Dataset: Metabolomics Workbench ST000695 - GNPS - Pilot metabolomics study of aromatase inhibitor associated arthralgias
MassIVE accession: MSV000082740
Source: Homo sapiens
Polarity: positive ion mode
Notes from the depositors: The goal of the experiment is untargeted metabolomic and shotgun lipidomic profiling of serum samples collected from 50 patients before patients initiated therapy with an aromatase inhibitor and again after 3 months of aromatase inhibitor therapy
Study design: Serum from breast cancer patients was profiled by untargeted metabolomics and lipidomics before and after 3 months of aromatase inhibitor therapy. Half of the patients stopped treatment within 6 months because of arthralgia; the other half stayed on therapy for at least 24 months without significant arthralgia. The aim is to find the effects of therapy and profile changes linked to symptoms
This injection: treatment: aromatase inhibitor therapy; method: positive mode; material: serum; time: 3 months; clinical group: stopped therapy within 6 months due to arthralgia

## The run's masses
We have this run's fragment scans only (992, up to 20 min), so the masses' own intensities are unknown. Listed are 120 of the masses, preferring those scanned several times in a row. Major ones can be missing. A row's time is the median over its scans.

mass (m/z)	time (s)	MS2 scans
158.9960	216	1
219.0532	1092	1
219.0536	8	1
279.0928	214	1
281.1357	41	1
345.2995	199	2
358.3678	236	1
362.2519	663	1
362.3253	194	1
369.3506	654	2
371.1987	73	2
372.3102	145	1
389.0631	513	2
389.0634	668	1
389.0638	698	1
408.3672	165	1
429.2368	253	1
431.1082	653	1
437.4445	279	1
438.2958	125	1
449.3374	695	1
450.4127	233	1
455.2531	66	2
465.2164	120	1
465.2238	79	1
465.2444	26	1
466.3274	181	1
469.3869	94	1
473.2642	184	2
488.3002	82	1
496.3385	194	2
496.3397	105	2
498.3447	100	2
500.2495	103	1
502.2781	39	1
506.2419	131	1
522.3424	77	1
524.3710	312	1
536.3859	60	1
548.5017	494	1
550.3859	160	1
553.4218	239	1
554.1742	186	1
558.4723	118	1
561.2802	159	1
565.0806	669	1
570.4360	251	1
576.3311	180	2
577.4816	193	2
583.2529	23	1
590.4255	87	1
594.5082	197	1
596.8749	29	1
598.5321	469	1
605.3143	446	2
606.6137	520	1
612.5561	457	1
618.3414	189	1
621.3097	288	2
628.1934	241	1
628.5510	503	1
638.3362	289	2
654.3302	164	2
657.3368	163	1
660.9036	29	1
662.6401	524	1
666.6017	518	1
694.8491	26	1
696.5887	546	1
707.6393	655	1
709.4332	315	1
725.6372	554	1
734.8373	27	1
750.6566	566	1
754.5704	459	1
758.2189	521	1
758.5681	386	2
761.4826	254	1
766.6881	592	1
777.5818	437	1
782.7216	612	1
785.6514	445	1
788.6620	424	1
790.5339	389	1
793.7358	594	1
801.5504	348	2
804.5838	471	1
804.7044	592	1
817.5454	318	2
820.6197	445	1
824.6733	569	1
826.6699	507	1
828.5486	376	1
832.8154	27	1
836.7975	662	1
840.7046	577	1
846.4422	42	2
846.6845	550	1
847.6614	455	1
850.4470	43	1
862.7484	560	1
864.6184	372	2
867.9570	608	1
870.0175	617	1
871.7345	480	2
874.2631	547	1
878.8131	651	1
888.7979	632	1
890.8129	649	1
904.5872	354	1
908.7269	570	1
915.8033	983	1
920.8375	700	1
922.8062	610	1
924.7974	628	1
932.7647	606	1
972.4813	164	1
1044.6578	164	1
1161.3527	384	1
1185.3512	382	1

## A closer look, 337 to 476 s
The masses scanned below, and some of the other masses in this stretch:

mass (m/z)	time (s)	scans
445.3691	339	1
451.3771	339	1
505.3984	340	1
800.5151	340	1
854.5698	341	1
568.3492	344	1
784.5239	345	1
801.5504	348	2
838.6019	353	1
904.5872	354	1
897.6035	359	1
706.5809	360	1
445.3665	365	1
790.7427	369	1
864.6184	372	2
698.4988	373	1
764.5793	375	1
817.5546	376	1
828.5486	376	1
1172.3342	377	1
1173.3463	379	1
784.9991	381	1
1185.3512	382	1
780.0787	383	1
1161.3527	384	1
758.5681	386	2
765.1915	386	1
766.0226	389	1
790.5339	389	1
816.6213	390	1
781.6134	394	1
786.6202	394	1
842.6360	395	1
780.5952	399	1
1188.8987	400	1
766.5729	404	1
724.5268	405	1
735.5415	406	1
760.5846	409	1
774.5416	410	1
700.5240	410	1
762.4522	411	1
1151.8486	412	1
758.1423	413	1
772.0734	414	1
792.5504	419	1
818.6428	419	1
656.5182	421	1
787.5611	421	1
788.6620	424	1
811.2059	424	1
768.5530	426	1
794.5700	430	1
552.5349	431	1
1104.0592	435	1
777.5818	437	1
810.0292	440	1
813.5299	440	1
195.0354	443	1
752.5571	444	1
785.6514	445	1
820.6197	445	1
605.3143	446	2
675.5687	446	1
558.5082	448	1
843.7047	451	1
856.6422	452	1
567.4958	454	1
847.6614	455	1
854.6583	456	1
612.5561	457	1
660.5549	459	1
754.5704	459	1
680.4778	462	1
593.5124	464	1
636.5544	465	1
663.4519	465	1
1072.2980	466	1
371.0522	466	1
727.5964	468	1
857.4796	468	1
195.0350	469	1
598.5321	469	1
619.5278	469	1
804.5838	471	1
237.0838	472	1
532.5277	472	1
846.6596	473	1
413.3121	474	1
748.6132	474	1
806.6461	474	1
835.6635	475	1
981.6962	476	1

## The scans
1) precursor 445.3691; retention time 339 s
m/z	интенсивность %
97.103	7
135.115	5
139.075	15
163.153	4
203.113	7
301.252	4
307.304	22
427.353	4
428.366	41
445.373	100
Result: No formula scored well. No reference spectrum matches.

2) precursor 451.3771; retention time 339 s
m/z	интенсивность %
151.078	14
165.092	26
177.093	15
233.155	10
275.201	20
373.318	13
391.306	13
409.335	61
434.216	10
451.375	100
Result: No formula scored well. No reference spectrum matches.

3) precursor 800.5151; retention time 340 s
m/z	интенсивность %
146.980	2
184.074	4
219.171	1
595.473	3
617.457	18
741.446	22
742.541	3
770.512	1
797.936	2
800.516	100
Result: Tentatively the lipid PC 36:6 (C44H76NO8P, [M+Na]+). Confidence 0.60.
Peak assignments:
  800.516 = precursor
  770.512 = C43H74NNaO7P+ (loss of CH2O)
  741.446 = C41H67NaO8P+ (loss of C3H9N)
  219.171 = C13H24NaO+

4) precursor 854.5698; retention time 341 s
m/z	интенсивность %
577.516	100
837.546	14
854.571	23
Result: Tentatively the lipid PI 34:1 (C43H81O13P, [M+NH4]+). Confidence 0.58.
Peak assignments:
  854.571 = precursor
  837.546 = C43H82O13P+ (loss of NH3)
  577.516 = C37H69O4+

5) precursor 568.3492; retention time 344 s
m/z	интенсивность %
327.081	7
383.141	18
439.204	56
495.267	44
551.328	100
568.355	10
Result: C34H51NO4P+; most likely C34H47O4P as [M+NH4]+. No structure assigned. Confidence 0.90.
Peak assignments:
  568.355 = precursor
  551.328 = C34H48O4P+ (loss of NH3)
  495.267 = C30H40O4P+ (loss of C4H11N)
  439.204 = C26H32O4P+ (loss of C8H19N)
  383.141 = C22H24O4P+ (loss of C12H27N)
Chance of each structure for C34H47O4P [M+NH4]+:
  bis(2,4-ditert-butylphenyl) phenyl phosphate, CC(C)(C)c1ccc(OP(=O)(Oc2ccccc2)Oc2ccc(C(C)(C)C)cc2C(C)(C)C)c(C(C)(C)C)c1: 0.22
  CC(C)(C)c1ccc(OP(=O)(Oc2ccc(C(C)(C)C)cc2)Oc2ccc(C(C)(C)C)cc2C(C)(C)C)cc1 (in silico): 0.12
  none of these: 0.66

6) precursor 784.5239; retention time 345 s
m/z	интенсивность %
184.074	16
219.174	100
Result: Tentative composition C48H70N3O6+. Confidence 0.75. Class: Benzene and substituted derivatives.
Peak assignments:
  219.174 = C15H23O+

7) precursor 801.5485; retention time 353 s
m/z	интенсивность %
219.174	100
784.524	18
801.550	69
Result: Tentatively Irganox 3114, CC(C)(C)c1cc(Cn2c(=O)n(Cc3cc(C(C)(C)C)c(O)c(C(C)(C)C)c3)c(=O)n(Cc3cc(C(C)(C)C)c(O)c(C(C)(C)C)c3)c2=O)cc(C(C)(C)C)c1O (C48H69N3O6, [M+NH4]+). Confidence 0.65. Class: Benzene and substituted derivatives.
Peak assignments:
  801.550 = precursor
  784.524 = C48H70N3O6+ (loss of NH3)
  219.174 = C15H23O+
Chance of each structure for C48H69N3O6 [M+NH4]+:
  Irganox 3114, CC(C)(C)c1cc(Cn2c(=O)n(Cc3cc(C(C)(C)C)c(O)c(C(C)(C)C)c3)c(=O)n(Cc3cc(C(C)(C)C)c(O)c(C(C)(C)C)c3)c2=O)cc(C(C)(C)C)c1O: 0.65
  none of these: 0.35

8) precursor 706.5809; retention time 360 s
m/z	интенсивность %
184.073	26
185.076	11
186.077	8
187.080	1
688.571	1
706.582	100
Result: Candidate ion formulas, none certain: C38H81N3O6P+ 0.36. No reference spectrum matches.

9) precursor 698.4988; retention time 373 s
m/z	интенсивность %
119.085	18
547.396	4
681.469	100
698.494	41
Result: Tentative composition C42H68NO7+. Confidence 0.58.
Peak assignments:
  698.494 = precursor
  681.469 = C42H65O7+ (loss of NH3)
  547.396 = C33H55O6+ (loss of C9H13NO)
  119.085 = C9H11+
Chance of each structure for C42H64O7 [M+NH4]+:
  CCCCCCCCCCCCCCCCCC(=O)OCC(O)C1OC(c2ccc(C)c(C)c2)OC2COC(c3ccc(C)c(C)c3)OC21: 0.14
  none of these: 0.86

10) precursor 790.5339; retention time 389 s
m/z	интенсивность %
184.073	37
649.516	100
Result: Tentative composition C45H77NO8P+.

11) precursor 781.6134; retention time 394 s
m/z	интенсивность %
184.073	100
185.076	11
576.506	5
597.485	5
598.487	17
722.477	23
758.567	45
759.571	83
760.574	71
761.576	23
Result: Tentatively the lipid SM 40:4;O2 (C45H85N2O6P, [M+H]+).

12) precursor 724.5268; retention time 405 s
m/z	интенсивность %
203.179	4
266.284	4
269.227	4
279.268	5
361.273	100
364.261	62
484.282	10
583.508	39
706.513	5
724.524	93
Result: Tentatively the lipid PE O-36:5 (C41H74NO7P, [M+H]+). Confidence 0.59.
Peak assignments:
  724.524 = precursor
  706.513 = C41H73NO6P+ (loss of H2O)
  583.508 = C39H67O3+ (loss of C2H8NO4P)
  484.282 = C25H43NO6P+
  361.273 = C23H37O3+
  279.268 = C19H35O+
  266.284 = C18H36N+
  203.179 = C15H23+

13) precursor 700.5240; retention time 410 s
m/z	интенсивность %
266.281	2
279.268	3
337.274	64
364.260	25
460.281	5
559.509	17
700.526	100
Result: Tentatively the lipid PE O-34:3 (C39H74NO7P, [M+H]+). Confidence 0.58.
Peak assignments:
  700.526 = precursor
  559.509 = C37H67O3+ (loss of C2H8NO4P)
  460.281 = C23H43NO6P+
  364.260 = C18H39NO4P+
  337.274 = C21H37O3+
  279.268 = C19H35O+

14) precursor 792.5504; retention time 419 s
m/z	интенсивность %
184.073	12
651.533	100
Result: Tentative composition C45H79NO8P+.

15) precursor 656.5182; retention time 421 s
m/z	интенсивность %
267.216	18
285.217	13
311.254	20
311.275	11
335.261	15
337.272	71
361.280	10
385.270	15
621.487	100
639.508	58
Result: Tentative composition C41H70NO5+. This scan alone may not settle the call. Confidence 0.60.
Peak assignments:
  621.487 = C41H65O4+ (loss of H2O + NH3)
  337.272 = C21H37O3+
  311.275 = C23H35+

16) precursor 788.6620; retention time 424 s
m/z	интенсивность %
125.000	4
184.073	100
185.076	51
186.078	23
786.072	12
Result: Tentative composition C44H91N3O6P+. Another ion of the same compound would help confirm this. Confidence 0.73.
Peak assignments:
  125.000 = C2H6O4P+

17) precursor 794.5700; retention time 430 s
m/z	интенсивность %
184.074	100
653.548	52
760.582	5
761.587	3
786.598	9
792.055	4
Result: Tentative composition C45H81NO8P+. Confidence 0.82. Class: Glycerophospholipids.
Peak assignments:
  184.074 = C5H15NO4P+

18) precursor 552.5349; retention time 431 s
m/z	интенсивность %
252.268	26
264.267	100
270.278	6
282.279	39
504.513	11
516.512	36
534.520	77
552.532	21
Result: Cer 18:1;O2/17:0, C35H69NO3, [M+H]+; ceramide by its class-specific fragments.
Peak assignments:
  552.532 = precursor
  534.520 = C35H68NO2+ (loss of H2O)
  516.512 = C35H66NO+ (loss of 2 H2O)
  504.513 = C34H66NO+ (loss of CH4O2)
  282.279 = C18H36NO+
  270.278 = C17H36NO+
  264.267 = C18H34N+
  252.268 = C17H34N+

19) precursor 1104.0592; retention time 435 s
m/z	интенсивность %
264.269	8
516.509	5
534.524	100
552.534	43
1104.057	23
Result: Comes out with scan 18, and together they fit one molecule, C35H69NO3, as [M+H]+ there and [2M+H]+ here. That would make the ion C70H139N2O6+.

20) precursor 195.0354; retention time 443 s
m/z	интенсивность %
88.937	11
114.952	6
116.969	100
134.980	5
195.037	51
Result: Reads as inorganic or metal-containing ion. Confidence 0.80.

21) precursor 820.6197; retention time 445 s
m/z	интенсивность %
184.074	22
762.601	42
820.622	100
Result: Tentative composition C48H87NO7P+. This scan alone may not settle the call.

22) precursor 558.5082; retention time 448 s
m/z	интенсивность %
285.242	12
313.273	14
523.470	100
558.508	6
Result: Tentative composition C33H68NO5+.
Peak assignments:
  558.508 = precursor
  523.470 = C33H63O4+ (loss of H2O + NH3)
  313.273 = C19H37O3+
  285.242 = C17H33O3+

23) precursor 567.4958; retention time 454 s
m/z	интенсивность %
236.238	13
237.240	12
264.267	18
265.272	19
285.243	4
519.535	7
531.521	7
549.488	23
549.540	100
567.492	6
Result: Composition C35H67O5+; not identified further. Much of the strong signal is not assigned to this ion.

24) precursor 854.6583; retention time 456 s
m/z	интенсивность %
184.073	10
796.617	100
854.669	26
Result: Tentative composition C49H93NO8P+.
Peak assignments:
  854.669 = precursor
  796.617 = C46H87NO7P+ (loss of C3H6O)
  184.073 = C5H15NO4P+

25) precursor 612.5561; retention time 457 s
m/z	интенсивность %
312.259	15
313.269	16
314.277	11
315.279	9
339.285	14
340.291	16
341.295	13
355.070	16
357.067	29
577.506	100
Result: Tentative composition C37H74NO5+.

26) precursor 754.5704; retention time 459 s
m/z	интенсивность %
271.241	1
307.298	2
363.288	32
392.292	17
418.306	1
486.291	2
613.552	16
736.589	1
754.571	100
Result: Tentatively the lipid PE O-38:4 (C43H80NO7P, [M+H]+). Confidence 0.60.
Peak assignments:
  754.571 = precursor
  613.552 = C41H73O3+ (loss of C2H8NO4P)
  418.306 = C22H45NO4P+
  363.288 = C23H39O3+
  307.298 = C21H39O+

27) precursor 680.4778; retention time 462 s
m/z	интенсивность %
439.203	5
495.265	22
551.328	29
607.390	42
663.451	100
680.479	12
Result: [M+NH4]+ of C42H63O4P; probably Tris(2,4-di-tert-butylphenyl)phosphate, CC(C)(C)c1ccc(OP(=O)(Oc2ccc(C(C)(C)C)cc2C(C)(C)C)Oc2ccc(C(C)(C)C)cc2C(C)(C)C)c(C(C)(C)C)c1 or a near isomer. Confidence 0.78. Class: Organic phosphoric acids and derivatives.
Peak assignments:
  680.479 = precursor
  663.451 = C42H64O4P+ (loss of NH3)
  607.390 = C38H56O4P+ (loss of C4H11N)
  551.328 = C34H48O4P+ (loss of C8H19N)
  495.265 = C30H40O4P+ (loss of C12H27N)
  439.203 = C26H32O4P+
Chance of each structure for C42H63O4P [M+NH4]+:
  Tris(2,4-di-tert-butylphenyl)phosphate, CC(C)(C)c1ccc(OP(=O)(Oc2ccc(C(C)(C)C)cc2C(C)(C)C)Oc2ccc(C(C)(C)C)cc2C(C)(C)C)c(C(C)(C)C)c1: 0.36
  tris(3,5-ditert-butylphenyl) phosphate, CC(C)(C)c1cc(OP(=O)(Oc2cc(C(C)(C)C)cc(C(C)(C)C)c2)Oc2cc(C(C)(C)C)cc(C(C)(C)C)c2)cc(C(C)(C)C)c1: 0.04
  none of these: 0.60

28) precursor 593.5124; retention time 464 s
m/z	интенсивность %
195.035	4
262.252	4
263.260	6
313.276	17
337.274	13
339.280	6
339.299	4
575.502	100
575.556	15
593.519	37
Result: C37H69O5+; most likely C37H68O5 as [M+H]+. No structure assigned. Confidence 0.79. Class: Glycerolipids. This scan alone may not settle the call.
Peak assignments:
  593.519 = precursor
  575.502 = C37H67O4+ (loss of H2O)
  337.274 = C21H37O3+

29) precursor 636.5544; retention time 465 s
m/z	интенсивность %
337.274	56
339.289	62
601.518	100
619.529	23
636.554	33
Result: Level 3: DG 18:1_18:2 | C39H70O5 | [M+NH4]+.
Peak assignments:
  636.554 = precursor
  619.529 = C39H71O5+ (loss of NH3)
  601.518 = C39H69O4+ (loss of H2O + NH3)
  339.289 = C21H39O3+
  337.274 = C21H37O3+

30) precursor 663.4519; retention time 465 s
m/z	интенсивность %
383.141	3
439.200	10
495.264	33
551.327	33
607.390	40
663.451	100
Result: Comes out with scan 27, and the two masses fit one molecule, C42H63O4P, as [M+NH4]+ there and [M+H]+ here. Putatively Tris(2,4-di-tert-butylphenyl)phosphate (C42H63O4P, [M+H]+): CC(C)(C)c1ccc(OP(=O)(Oc2ccc(C(C)(C)C)cc2C(C)(C)C)Oc2ccc(C(C)(C)C)cc2C(C)(C)C)c(C(C)(C)C)c1. Belongs to Organic acids and derivatives / Organic phosphoric acids and derivatives.
Peak assignments:
  663.451 = precursor
  607.390 = C38H56O4P+ (loss of C4H8)
  551.327 = C34H48O4P+ (loss of C8H16)
  495.264 = C30H40O4P+ (loss of C12H24)
  439.200 = C26H32O4P+
  383.141 = C22H24O4P+

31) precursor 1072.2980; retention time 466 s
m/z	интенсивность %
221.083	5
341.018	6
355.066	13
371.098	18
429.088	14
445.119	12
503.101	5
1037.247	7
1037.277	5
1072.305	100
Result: Reads as siloxane background ion. Confidence 0.95.

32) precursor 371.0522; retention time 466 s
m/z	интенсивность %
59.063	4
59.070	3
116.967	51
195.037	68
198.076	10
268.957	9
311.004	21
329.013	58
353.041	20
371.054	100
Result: Reads as metal adduct ion. This scan alone may not settle the call. Confidence 0.75.

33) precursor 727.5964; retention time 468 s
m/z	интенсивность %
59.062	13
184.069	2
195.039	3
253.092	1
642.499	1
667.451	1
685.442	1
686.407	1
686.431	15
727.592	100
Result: Composition C45H79N2O5+; not identified further. Another ion of the same compound would help confirm this.

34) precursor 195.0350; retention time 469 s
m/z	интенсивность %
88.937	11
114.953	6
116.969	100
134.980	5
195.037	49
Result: Reads as inorganic or metal-containing ion. Confidence 0.80.

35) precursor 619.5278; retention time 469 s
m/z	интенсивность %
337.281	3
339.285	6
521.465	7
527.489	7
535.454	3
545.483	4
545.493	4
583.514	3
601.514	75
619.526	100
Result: Appears at about the same time as scan 29, and the two masses fit one molecule, C39H70O5, as [M+NH4]+ there and [M+H]+ here. That would make the ion C39H71O5+.

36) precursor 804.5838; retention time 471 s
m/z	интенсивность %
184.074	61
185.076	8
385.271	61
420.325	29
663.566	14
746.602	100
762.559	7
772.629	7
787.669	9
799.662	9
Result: Composition C47H83NO7P+; not identified further. Confidence 0.99. Class: Glycerophospholipids.
Peak assignments:
  184.074 = C5H15NO4P+

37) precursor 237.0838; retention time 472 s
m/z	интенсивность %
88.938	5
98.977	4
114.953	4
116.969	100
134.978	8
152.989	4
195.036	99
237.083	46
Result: Reads as inorganic or metal-containing ion. Confidence 0.93.

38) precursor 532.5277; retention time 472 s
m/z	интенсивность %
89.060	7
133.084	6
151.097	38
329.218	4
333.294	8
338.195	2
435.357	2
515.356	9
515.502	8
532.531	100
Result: Tentative composition C32H70NO4+. This scan alone may not settle the call. Confidence 0.72.
Peak assignments:
  532.531 = precursor
  515.502 = C32H67O4+ (loss of NH3)
  151.097 = C6H15O4+
Chance of each structure for C32H66O4 [M+NH4]+:
  2-[2-(2-hexacosoxyethoxy)ethoxy]ethanol, CCCCCCCCCCCCCCCCCCCCCCCCCCOCCOCCOCCO: 0.32
  1-[2-[2-(2-tridecoxyethoxy)ethoxy]ethoxy]tridecane, CCCCCCCCCCCCCOCCOCCOCCOCCCCCCCCCCCCC: 0.04
  none of these: 0.64

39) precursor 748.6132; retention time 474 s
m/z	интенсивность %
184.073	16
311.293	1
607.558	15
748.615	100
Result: Likely the lipid PC O-34:0 (C42H86NO7P, [M+H]+). This scan alone may not settle the call. Confidence 0.70.
Peak assignments:
  748.615 = precursor
  311.293 = C20H39O2+
  184.073 = C5H15NO4P+

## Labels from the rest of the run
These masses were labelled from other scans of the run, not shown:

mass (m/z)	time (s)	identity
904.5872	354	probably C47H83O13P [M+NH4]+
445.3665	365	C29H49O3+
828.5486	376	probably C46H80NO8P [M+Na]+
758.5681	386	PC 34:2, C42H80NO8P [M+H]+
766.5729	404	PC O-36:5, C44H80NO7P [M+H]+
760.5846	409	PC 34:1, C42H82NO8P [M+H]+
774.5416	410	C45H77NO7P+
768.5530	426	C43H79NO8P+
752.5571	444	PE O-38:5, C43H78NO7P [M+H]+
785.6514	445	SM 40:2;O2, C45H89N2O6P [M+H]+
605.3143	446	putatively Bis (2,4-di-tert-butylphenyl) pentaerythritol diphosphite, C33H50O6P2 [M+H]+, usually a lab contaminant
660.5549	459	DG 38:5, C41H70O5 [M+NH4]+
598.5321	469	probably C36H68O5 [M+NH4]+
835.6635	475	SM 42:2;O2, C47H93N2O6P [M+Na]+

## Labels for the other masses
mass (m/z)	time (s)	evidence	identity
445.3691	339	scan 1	unassigned
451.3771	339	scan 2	unassigned
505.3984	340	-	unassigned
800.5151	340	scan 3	tentatively PC 36:6, C44H76NO8P [M+Na]+
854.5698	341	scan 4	tentatively PI 34:1, C43H81O13P [M+NH4]+
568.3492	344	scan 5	probably C34H47O4P [M+NH4]+
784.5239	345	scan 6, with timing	probably [M+H]+ of the molecule that gives 801.5504 (tentatively Irganox 3114), usually a lab contaminant
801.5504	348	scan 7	tentatively Irganox 3114, C48H69N3O6 [M+NH4]+, usually a lab contaminant
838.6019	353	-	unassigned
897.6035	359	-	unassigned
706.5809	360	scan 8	unassigned
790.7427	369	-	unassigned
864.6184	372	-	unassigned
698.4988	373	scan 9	tentatively C42H68NO7+
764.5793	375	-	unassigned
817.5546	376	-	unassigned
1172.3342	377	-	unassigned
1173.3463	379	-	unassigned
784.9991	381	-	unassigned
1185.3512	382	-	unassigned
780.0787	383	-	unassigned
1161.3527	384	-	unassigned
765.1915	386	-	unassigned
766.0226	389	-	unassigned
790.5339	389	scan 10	tentatively C45H77NO8P+
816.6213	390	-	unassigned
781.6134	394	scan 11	tentatively SM 40:4;O2, C45H85N2O6P [M+H]+
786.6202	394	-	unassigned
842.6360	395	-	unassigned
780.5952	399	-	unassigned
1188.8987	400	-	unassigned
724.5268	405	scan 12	tentatively PE O-36:5, C41H74NO7P [M+H]+
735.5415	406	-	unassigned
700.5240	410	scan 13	tentatively PE O-34:3, C39H74NO7P [M+H]+
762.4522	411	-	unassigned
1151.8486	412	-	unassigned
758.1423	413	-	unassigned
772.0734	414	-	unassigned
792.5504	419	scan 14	tentatively C45H79NO8P+
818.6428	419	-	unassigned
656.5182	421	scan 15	tentatively C41H70NO5+
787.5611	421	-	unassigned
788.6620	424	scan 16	tentatively C44H91N3O6P+
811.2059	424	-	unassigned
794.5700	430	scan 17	tentatively C45H81NO8P+
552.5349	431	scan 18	Cer 18:1;O2/17:0, C35H69NO3 [M+H]+
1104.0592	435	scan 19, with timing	probably [2M+H]+ of the molecule that gives 552.5349 (Cer 18:1;O2/17:0)
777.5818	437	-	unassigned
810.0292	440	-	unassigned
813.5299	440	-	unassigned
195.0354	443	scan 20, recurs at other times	probably an inorganic or metal-containing ion (perhaps background, or a peak's tail)
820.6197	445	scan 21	tentatively C48H87NO7P+
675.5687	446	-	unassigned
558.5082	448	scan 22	tentatively C33H68NO5+
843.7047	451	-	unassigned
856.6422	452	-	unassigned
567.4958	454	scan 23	probably C35H67O5+ (the spectrum may be mixed)
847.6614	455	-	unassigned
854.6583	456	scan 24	tentatively C49H93NO8P+
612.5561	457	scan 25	tentatively C37H74NO5+
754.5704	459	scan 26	tentatively PE O-38:4, C43H80NO7P [M+H]+
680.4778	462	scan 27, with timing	probably [M+NH4]+ of the molecule that gives 663.4519 (putatively Tris(2,4-di-tert-butylphenyl)phosphate), usually a lab contaminant
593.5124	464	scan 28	probably C37H68O5 [M+H]+
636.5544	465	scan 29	DG 18:1_18:2, C39H70O5 [M+NH4]+
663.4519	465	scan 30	putatively Tris(2,4-di-tert-butylphenyl)phosphate, C42H63O4P [M+H]+, usually a lab contaminant
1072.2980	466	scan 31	probably a siloxane background ion
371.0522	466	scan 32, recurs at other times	probably a metal adduct ion (perhaps background, or a peak's tail)
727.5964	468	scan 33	probably C45H79N2O5+
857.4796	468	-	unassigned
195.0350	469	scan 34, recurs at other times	probably an inorganic or metal-containing ion (perhaps background, or a peak's tail)
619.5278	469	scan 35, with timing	probably [M+H]+ of the molecule that gives 636.5544 (DG 18:1_18:2)
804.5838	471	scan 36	C47H83NO7P+
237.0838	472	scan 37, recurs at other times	probably an inorganic or metal-containing ion (perhaps background, or a peak's tail)
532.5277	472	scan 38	tentatively C32H70NO4+
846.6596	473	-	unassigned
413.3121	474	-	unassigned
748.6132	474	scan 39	likely PC O-34:0, C42H86NO7P [M+H]+
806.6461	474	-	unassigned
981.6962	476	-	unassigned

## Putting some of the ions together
- At 348 s, 2 masses probably come from one molecule, tentatively Irganox 3114 (C48H69N3O6), usually a lab contaminant: 801.5504 [M+NH4]+ and 784.5239 [M+H]+.
- At 431 s, 2 masses probably come from one molecule, Cer 18:1;O2/17:0 (C35H69NO3): 552.5349 [M+H]+ and 1104.0592 [2M+H]+.
- At 465 s, 2 masses probably come from one molecule, DG 18:1_18:2 (C39H70O5): 636.5544 [M+NH4]+ and 619.5278 [M+H]+.
- At 465 s, 2 masses probably come from one molecule, putatively Tris(2,4-di-tert-butylphenyl)phosphate (C42H63O4P), usually a lab contaminant: 663.4519 [M+H]+ and 680.4778 [M+NH4]+.